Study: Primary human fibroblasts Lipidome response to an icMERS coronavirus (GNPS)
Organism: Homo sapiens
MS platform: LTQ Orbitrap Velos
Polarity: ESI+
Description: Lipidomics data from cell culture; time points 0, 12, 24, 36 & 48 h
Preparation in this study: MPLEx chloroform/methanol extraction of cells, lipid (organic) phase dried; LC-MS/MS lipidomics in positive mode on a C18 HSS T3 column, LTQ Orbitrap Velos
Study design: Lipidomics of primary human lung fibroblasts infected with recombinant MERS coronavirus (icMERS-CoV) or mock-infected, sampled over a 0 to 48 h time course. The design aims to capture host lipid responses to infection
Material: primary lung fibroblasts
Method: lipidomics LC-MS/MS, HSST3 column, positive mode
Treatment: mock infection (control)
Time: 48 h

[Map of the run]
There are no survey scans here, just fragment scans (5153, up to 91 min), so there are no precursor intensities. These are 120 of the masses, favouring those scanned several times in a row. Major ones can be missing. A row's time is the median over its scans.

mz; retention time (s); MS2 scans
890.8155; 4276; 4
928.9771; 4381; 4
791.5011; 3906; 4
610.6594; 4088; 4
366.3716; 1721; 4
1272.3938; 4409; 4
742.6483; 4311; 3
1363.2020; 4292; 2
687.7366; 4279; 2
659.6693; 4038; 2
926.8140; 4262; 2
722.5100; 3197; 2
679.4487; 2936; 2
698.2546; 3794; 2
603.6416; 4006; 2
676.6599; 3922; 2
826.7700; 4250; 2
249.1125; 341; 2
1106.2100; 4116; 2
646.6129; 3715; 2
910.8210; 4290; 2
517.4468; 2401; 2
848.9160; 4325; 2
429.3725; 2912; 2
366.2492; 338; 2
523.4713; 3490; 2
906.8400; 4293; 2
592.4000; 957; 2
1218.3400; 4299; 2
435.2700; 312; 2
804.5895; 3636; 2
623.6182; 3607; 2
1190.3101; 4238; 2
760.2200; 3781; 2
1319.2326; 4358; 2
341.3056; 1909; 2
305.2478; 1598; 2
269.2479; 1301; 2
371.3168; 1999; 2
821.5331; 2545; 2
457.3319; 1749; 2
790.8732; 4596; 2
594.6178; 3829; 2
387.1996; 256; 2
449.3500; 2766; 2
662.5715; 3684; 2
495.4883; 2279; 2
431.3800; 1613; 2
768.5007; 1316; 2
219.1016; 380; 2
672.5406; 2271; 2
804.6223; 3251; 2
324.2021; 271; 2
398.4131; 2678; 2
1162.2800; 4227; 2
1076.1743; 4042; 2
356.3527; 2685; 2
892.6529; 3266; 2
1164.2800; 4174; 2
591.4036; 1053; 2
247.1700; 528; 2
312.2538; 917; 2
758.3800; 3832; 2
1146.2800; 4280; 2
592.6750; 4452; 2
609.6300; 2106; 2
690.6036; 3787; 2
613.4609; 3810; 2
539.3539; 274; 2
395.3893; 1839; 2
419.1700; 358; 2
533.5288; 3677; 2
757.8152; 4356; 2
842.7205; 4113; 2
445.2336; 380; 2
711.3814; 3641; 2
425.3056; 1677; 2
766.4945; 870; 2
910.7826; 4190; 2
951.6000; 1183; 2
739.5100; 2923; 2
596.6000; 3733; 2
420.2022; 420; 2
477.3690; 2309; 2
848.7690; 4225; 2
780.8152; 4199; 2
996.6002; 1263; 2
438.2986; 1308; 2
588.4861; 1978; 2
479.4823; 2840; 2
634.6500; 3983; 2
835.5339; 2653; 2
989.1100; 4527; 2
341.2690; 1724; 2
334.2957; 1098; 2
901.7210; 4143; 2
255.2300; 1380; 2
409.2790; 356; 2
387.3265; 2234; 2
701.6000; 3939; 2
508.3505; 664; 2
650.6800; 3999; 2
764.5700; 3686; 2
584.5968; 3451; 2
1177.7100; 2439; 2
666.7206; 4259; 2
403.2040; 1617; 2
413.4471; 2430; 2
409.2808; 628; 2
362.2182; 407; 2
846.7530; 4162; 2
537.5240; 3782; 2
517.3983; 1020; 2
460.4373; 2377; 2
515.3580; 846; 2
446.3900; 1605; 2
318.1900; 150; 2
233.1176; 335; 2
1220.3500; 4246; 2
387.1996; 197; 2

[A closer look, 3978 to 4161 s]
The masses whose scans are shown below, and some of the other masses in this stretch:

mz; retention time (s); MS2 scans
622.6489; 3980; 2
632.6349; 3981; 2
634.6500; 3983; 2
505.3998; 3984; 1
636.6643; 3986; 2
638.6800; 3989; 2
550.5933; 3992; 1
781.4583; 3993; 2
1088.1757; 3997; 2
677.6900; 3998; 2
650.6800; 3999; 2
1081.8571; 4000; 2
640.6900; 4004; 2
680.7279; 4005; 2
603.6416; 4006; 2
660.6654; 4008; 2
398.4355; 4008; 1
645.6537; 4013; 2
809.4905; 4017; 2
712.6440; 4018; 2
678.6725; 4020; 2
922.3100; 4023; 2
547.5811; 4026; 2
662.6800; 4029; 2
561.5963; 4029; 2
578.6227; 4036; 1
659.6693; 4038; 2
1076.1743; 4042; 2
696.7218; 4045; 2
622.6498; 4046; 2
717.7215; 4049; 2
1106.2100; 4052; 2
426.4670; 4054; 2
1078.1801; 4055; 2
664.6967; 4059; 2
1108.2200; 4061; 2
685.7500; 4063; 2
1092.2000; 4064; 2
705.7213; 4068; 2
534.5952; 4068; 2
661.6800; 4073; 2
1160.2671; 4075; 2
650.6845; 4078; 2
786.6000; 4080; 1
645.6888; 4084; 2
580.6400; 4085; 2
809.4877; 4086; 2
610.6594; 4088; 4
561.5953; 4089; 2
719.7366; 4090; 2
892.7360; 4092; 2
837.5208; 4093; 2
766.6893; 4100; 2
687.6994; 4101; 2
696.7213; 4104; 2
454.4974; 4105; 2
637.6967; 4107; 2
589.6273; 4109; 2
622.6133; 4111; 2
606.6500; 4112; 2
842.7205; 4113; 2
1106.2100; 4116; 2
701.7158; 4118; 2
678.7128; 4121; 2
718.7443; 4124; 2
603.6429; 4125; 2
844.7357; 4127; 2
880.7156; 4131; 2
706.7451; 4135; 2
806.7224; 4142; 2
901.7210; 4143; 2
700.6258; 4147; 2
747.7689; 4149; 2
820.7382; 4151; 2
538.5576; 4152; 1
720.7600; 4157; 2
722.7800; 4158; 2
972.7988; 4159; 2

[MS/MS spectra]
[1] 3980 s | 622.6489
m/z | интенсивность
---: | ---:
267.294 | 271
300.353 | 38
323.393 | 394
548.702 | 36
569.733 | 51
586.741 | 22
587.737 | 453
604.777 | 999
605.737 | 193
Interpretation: Ion formula C41H84NO2+; adduct and structure open. This scan alone may not settle the call.

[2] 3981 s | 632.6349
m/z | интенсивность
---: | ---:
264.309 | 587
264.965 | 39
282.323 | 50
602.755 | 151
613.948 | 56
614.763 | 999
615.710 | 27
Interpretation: Ion formula C42H82NO2+; adduct and structure open. This scan alone may not settle the call. Some main peaks are unassigned, so the spectrum may be mixed.

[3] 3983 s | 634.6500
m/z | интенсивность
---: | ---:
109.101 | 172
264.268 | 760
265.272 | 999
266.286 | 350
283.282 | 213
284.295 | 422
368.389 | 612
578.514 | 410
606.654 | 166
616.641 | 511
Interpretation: Tentative composition C42H84NO2+. Confidence 0.78.
Fragment ions:
- 616.641 C42H82NO+
- 606.654 C41H84NO+
- 368.389 C24H50NO+
- 284.295 C18H38NO+
- 266.286 C18H36N+
- 264.268 C18H34N+
- 109.101 C8H13+

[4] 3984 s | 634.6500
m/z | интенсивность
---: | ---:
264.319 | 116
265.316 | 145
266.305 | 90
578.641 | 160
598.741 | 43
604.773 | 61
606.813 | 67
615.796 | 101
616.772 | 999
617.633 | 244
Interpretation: Tentative composition C42H84NO2+. This scan alone may not settle the call.

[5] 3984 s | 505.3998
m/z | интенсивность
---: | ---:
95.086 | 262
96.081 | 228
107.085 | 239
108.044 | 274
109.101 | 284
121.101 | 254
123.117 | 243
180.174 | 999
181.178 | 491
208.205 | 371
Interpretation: Low-mass fragments fit 123.117 C9H15+, 121.101 C9H13+, 109.101 C8H13+, 107.085 C8H11+, 96.081 C6H10N+, 95.086 C7H11+.

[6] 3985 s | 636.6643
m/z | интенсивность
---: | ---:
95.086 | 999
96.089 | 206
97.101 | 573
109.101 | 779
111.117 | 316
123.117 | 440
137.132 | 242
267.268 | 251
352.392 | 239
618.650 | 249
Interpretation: Ion formula C42H86NO2+; adduct and structure open. Confidence 0.93.
Fragment ions:
- 618.650 C42H84NO+
- 352.392 C24H50N+
- 267.268 C18H35O+
- 137.132 C10H17+
- 123.117 C9H15+
- 111.117 C8H15+
- 109.101 C8H13+
- 97.101 C7H13+
- 95.086 C7H11+

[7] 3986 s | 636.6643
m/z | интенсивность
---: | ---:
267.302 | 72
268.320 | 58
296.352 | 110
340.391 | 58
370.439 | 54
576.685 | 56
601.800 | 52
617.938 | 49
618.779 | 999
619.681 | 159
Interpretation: Tentative composition C42H86NO2+.

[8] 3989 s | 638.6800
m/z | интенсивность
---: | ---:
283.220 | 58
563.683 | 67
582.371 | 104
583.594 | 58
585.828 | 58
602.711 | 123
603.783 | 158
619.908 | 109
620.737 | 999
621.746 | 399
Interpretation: Tentative composition C42H88NO2+. This scan alone may not settle the call.

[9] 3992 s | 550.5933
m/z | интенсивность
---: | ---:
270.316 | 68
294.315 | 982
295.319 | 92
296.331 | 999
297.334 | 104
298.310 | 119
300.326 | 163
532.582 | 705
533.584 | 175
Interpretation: Ion formula C37H76NO+; adduct and structure open. Confidence 0.95.
Fragment ions:
- 532.582 C37H74N+
- 300.326 C19H42NO+
- 298.310 C19H40NO+
- 296.331 C20H42N+
- 294.315 C20H40N+
- 270.316 C18H40N+

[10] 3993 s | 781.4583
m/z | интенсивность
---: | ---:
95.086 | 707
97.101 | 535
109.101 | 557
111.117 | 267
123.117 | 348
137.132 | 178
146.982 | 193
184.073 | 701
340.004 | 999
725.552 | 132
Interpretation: Low-mass fragments fit 137.132 C10H17+, 123.117 C9H15+, 111.117 C8H15+, 109.101 C8H13+, 97.101 C7H13+, 95.086 C7H11+.

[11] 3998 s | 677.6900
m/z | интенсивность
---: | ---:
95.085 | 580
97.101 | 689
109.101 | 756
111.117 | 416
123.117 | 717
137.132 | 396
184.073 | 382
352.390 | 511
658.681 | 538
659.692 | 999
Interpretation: Low-mass fragments fit 137.132 C10H17+, 123.117 C9H15+, 111.117 C8H15+, 109.101 C8H13+, 97.101 C7H13+, 95.085 C7H11+.

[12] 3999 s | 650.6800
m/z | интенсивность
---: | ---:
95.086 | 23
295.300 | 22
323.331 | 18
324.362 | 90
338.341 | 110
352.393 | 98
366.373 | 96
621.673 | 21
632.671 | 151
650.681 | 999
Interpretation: C43H88NO2+; most likely C43H87NO2 as [M+H]+. No structure assigned. Confidence 0.77.
Fragment ions:
- 650.681 precursor
- 632.671 C43H86NO+
- 366.373 C24H48NO+
- 352.393 C24H50N+
- 338.341 C22H44NO+
- 324.362 C22H46N+
- 323.331 C22H43O+
- 295.300 C20H39O+
- 95.086 C7H11+

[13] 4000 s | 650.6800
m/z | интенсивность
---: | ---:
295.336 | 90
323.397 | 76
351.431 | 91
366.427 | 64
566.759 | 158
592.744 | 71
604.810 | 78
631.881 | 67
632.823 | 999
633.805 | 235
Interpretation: Tentative composition C43H88NO2+. This scan alone may not settle the call.

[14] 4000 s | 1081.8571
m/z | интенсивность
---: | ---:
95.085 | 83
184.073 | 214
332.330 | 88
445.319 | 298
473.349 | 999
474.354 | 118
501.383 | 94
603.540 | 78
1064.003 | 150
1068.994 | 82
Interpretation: Low-mass fragments fit 95.085 C7H11+.

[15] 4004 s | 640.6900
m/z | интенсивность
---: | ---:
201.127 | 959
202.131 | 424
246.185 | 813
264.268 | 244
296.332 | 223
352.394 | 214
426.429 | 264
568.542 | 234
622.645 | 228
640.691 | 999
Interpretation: Not annotated.

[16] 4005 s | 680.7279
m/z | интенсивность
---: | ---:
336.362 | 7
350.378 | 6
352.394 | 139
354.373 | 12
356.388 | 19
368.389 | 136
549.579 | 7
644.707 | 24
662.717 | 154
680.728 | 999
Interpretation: Reads as inorganic or metal-containing ion. This scan alone may not settle the call. Confidence 0.74.

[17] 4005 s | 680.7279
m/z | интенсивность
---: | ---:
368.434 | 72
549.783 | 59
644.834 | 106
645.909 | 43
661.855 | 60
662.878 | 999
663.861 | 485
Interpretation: Reads as inorganic or metal-containing ion. This scan alone may not settle the call. Confidence 0.77.

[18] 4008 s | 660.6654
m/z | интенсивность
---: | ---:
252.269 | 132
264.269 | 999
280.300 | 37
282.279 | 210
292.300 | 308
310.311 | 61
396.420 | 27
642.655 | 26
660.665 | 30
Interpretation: [M+H-H2O]+ of Cer 44:1;O2, C44H87NO3 (rule-based lipid annotation).
Fragment ions:
- 660.665 precursor
- 310.311 C20H40NO+
- 292.300 C20H38N+
- 282.279 C18H36NO+
- 264.269 C18H34N+
- 252.269 C17H34N+

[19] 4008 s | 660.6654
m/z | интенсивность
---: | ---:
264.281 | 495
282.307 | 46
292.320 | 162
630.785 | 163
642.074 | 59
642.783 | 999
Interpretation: Ion formula C44H86NO2+; adduct and structure open. This scan alone may not settle the call. Some main peaks are unassigned, so the spectrum may be mixed.

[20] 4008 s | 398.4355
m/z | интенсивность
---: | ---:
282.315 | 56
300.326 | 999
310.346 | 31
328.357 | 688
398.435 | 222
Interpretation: Ion formula C26H56NO+; adduct and structure open. Confidence 1.00.
Fragment ions:
- 398.435 precursor
- 328.357 C21H46NO+
- 300.326 C19H42NO+
- 282.315 C19H40N+

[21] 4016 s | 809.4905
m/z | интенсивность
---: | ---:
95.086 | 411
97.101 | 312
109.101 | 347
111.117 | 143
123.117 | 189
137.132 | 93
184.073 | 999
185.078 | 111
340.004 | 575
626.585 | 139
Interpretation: Low-mass fragments fit 137.132 C10H17+, 123.117 C9H15+, 111.117 C8H15+, 109.101 C8H13+, 97.101 C7H13+, 95.086 C7H11+.

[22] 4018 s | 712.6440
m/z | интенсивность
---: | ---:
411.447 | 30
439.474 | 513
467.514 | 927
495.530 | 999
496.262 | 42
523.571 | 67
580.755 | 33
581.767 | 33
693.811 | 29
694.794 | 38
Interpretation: Ion formula C43H86NO6+; adduct and structure open. This scan alone may not settle the call.

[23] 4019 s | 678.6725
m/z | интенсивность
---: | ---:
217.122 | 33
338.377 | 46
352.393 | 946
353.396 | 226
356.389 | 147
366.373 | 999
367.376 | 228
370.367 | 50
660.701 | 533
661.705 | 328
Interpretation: Reads as inorganic or metal-containing ion. This scan alone may not settle the call. Confidence 0.77.

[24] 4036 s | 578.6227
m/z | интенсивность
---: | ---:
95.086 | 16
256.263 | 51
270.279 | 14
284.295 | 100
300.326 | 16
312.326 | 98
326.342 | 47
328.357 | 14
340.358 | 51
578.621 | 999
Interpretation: C39H80NO+; most likely C39H79NO as [M+H]+. No structure assigned. Confidence 0.91.
Fragment ions:
- 578.621 precursor
- 340.358 C22H46NO+
- 328.357 C21H46NO+
- 326.342 C21H44NO+
- 312.326 C20H42NO+
- 300.326 C19H42NO+
- 284.295 C18H38NO+
- 270.279 C17H36NO+
- 256.263 C16H34NO+
- 95.086 C7H11+
Candidates for C39H79NO [M+H]+, with the chance of each:
- nonatriacontanamide, CCCCCCCCCCCCCCCCCCCCCCCCCCCCCCCCCCCCCCC(N)=O (0.09)
- N-octadecylhenicosanamide, CCCCCCCCCCCCCCCCCCCCC(=O)NCCCCCCCCCCCCCCCCCC (0.06)
- CCCCCCCCCCCCCCCCCCCCCC(=O)NCCCCCCCCCCCCCCCCC (in silico) (0.04)
- CCCCCCCCCCCCCCCCCCCNC(=O)CCCCCCCCCCCCCCCCCCC (in silico) (0.04)
- other (0.77)

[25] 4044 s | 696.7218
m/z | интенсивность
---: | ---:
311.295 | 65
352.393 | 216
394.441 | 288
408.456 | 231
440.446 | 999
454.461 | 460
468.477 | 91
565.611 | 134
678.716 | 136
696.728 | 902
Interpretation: Tentative formulas, best first: C45H94NO3+, score 0.43.

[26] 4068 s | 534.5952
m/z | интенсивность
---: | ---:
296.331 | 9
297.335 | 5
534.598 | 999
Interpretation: Tentative composition C37H76N+. Confidence 0.89.
Fragment ions:
- 534.598 precursor
- 296.331 C20H42N+

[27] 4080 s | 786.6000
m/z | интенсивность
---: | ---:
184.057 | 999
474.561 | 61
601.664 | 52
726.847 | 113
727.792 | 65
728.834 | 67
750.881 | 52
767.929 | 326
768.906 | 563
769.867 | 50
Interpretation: Tentative composition C44H85NO8P+.

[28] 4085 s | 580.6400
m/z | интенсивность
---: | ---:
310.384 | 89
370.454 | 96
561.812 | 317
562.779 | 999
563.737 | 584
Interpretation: Ion formula C39H82NO+; adduct and structure open. This scan alone may not settle the call.

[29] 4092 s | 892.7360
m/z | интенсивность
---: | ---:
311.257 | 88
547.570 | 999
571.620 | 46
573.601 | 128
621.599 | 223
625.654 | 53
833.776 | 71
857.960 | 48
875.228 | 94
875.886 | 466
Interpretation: Tentative composition C57H98NO6+. Confidence 0.81. Likely class: Glycerolipids.
Fragment ions:
- 621.599 C44H77O+
- 571.620 C41H79+
- 311.257 C19H35O3+

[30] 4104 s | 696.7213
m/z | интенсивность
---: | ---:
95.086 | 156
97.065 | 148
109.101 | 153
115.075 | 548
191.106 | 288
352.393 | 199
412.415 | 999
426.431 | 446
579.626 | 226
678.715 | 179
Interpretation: Low-mass fragments fit 109.101 C8H13+, 95.086 C7H11+. Tentative formulas, best first: C45H94NO3+, score 0.39.

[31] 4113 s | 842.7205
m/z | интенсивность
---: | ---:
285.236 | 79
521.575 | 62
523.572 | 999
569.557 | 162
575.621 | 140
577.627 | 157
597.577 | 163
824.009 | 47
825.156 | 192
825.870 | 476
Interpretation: Tentative composition C53H96NO6+. Confidence 0.75. Likely class: Glycerolipids.
Fragment ions:
- 597.577 C38H77O4+
- 577.627 C40H81O+

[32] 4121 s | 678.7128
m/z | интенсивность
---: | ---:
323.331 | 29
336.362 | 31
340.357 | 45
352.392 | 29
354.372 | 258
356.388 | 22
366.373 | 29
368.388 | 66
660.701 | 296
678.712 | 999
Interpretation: Ion formula C45H92NO2+; adduct and structure open. Confidence 0.94.
Fragment ions:
- 678.712 precursor
- 660.701 C45H90NO+
- 368.388 C24H50NO+
- 366.373 C24H48NO+
- 356.388 C23H50NO+
- 354.372 C23H48NO+
- 352.392 C24H50N+
- 340.357 C22H46NO+
- 336.362 C23H46N+
- 323.331 C22H43O+

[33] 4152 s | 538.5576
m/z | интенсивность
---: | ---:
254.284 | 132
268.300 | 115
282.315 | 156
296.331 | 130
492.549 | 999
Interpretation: C35H72NO2+; most likely C35H71NO2 as [M+H]+. No structure assigned. Confidence 0.99. Likely class: Carboxylic acids and derivatives.
Fragment ions:
- 492.549 C34H70N+
- 296.331 C20H42N+
- 282.315 C19H40N+
- 268.300 C18H38N+
- 254.284 C17H36N+
Candidates for C35H71NO2 [M+H]+, with the chance of each:
- CCCCCCCCCCCCCCCCCC(NCCCCCCCCCCCCCCCC)C(=O)O (in silico) (0.05)
- CCCCCCCCCCCCCCCCCCNC(CCCCCCCCCCCCCCC)C(=O)O (in silico) (0.04)
- CCCCCCCCCCCCCCCCCCC(NCCCCCCCCCCCCCCC)C(=O)O (in silico) (0.03)
- other (0.88)

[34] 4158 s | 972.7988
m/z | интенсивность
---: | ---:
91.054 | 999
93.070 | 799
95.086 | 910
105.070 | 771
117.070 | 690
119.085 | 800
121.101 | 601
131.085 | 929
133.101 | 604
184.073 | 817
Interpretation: [M+NH4]+ of TG 60:10, C63H102O6; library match, given at the level the spectrum supports. Compound class: triacylglycerol.
Fragment ions:
- 133.101 C10H13+
- 131.085 C10H11+
- 121.101 C9H13+
- 119.085 C9H11+
- 117.070 C9H9+
- 105.070 C8H9+
- 95.086 C7H11+
- 93.070 C7H9+
- 91.054 C7H7+

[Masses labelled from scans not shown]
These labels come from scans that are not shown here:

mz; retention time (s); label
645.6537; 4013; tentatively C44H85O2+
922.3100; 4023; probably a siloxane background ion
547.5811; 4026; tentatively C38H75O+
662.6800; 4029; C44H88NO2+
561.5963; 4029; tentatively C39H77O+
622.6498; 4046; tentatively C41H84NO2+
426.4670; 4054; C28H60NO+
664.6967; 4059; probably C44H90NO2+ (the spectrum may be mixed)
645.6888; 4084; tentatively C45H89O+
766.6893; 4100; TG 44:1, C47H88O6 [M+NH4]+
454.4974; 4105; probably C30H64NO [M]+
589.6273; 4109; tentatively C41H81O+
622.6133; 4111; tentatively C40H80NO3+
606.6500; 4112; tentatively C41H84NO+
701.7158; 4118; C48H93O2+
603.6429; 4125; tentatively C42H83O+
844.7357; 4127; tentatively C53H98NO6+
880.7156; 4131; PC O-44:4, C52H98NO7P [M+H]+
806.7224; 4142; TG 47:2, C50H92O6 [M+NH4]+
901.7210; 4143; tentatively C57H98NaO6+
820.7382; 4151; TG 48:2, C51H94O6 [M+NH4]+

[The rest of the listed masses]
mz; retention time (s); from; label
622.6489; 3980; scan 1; probably C41H84NO2+
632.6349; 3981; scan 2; probably C42H82NO2+ (the spectrum may be mixed)
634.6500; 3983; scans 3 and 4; tentatively C42H84NO2+
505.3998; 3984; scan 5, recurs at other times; not assigned (perhaps background, or a peak's tail)
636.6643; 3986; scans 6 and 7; C42H86NO2+
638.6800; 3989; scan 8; tentatively C42H88NO2+
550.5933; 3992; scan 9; C37H76NO+
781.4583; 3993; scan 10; not assigned
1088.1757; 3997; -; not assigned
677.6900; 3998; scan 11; not assigned
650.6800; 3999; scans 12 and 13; probably C43H87NO2 [M+H]+
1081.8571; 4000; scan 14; not assigned
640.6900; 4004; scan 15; not assigned
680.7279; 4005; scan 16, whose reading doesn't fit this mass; not assigned
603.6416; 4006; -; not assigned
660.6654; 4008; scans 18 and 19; Cer 44:1;O2, C44H87NO3 [M+H-H2O]+
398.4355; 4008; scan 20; C26H56NO+
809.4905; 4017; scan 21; not assigned
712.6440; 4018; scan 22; probably C43H86NO6+
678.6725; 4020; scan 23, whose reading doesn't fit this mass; not assigned
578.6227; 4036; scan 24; probably C39H79NO [M+H]+
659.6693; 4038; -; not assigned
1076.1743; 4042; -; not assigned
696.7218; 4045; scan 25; not assigned
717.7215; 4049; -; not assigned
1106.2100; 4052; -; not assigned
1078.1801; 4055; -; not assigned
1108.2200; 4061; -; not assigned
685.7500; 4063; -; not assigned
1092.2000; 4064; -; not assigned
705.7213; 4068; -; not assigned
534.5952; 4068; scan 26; tentatively C37H76N+
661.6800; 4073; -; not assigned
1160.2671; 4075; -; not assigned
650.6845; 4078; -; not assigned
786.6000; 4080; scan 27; tentatively C44H85NO8P+
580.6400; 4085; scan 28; probably C39H82NO+
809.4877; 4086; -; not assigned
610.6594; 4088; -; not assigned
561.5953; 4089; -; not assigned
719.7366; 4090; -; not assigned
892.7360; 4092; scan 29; tentatively C57H98NO6+
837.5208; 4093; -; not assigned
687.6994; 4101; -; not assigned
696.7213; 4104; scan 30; not assigned
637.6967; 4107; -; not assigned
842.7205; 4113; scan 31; tentatively C53H96NO6+
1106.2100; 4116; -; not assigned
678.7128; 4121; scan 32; C45H92NO2+
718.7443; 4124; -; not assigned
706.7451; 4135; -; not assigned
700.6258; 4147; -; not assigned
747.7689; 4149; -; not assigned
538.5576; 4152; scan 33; probably C35H71NO2 [M+H]+
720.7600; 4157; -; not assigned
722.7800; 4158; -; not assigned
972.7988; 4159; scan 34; putatively TG 60:10, C63H102O6 [M+NH4]+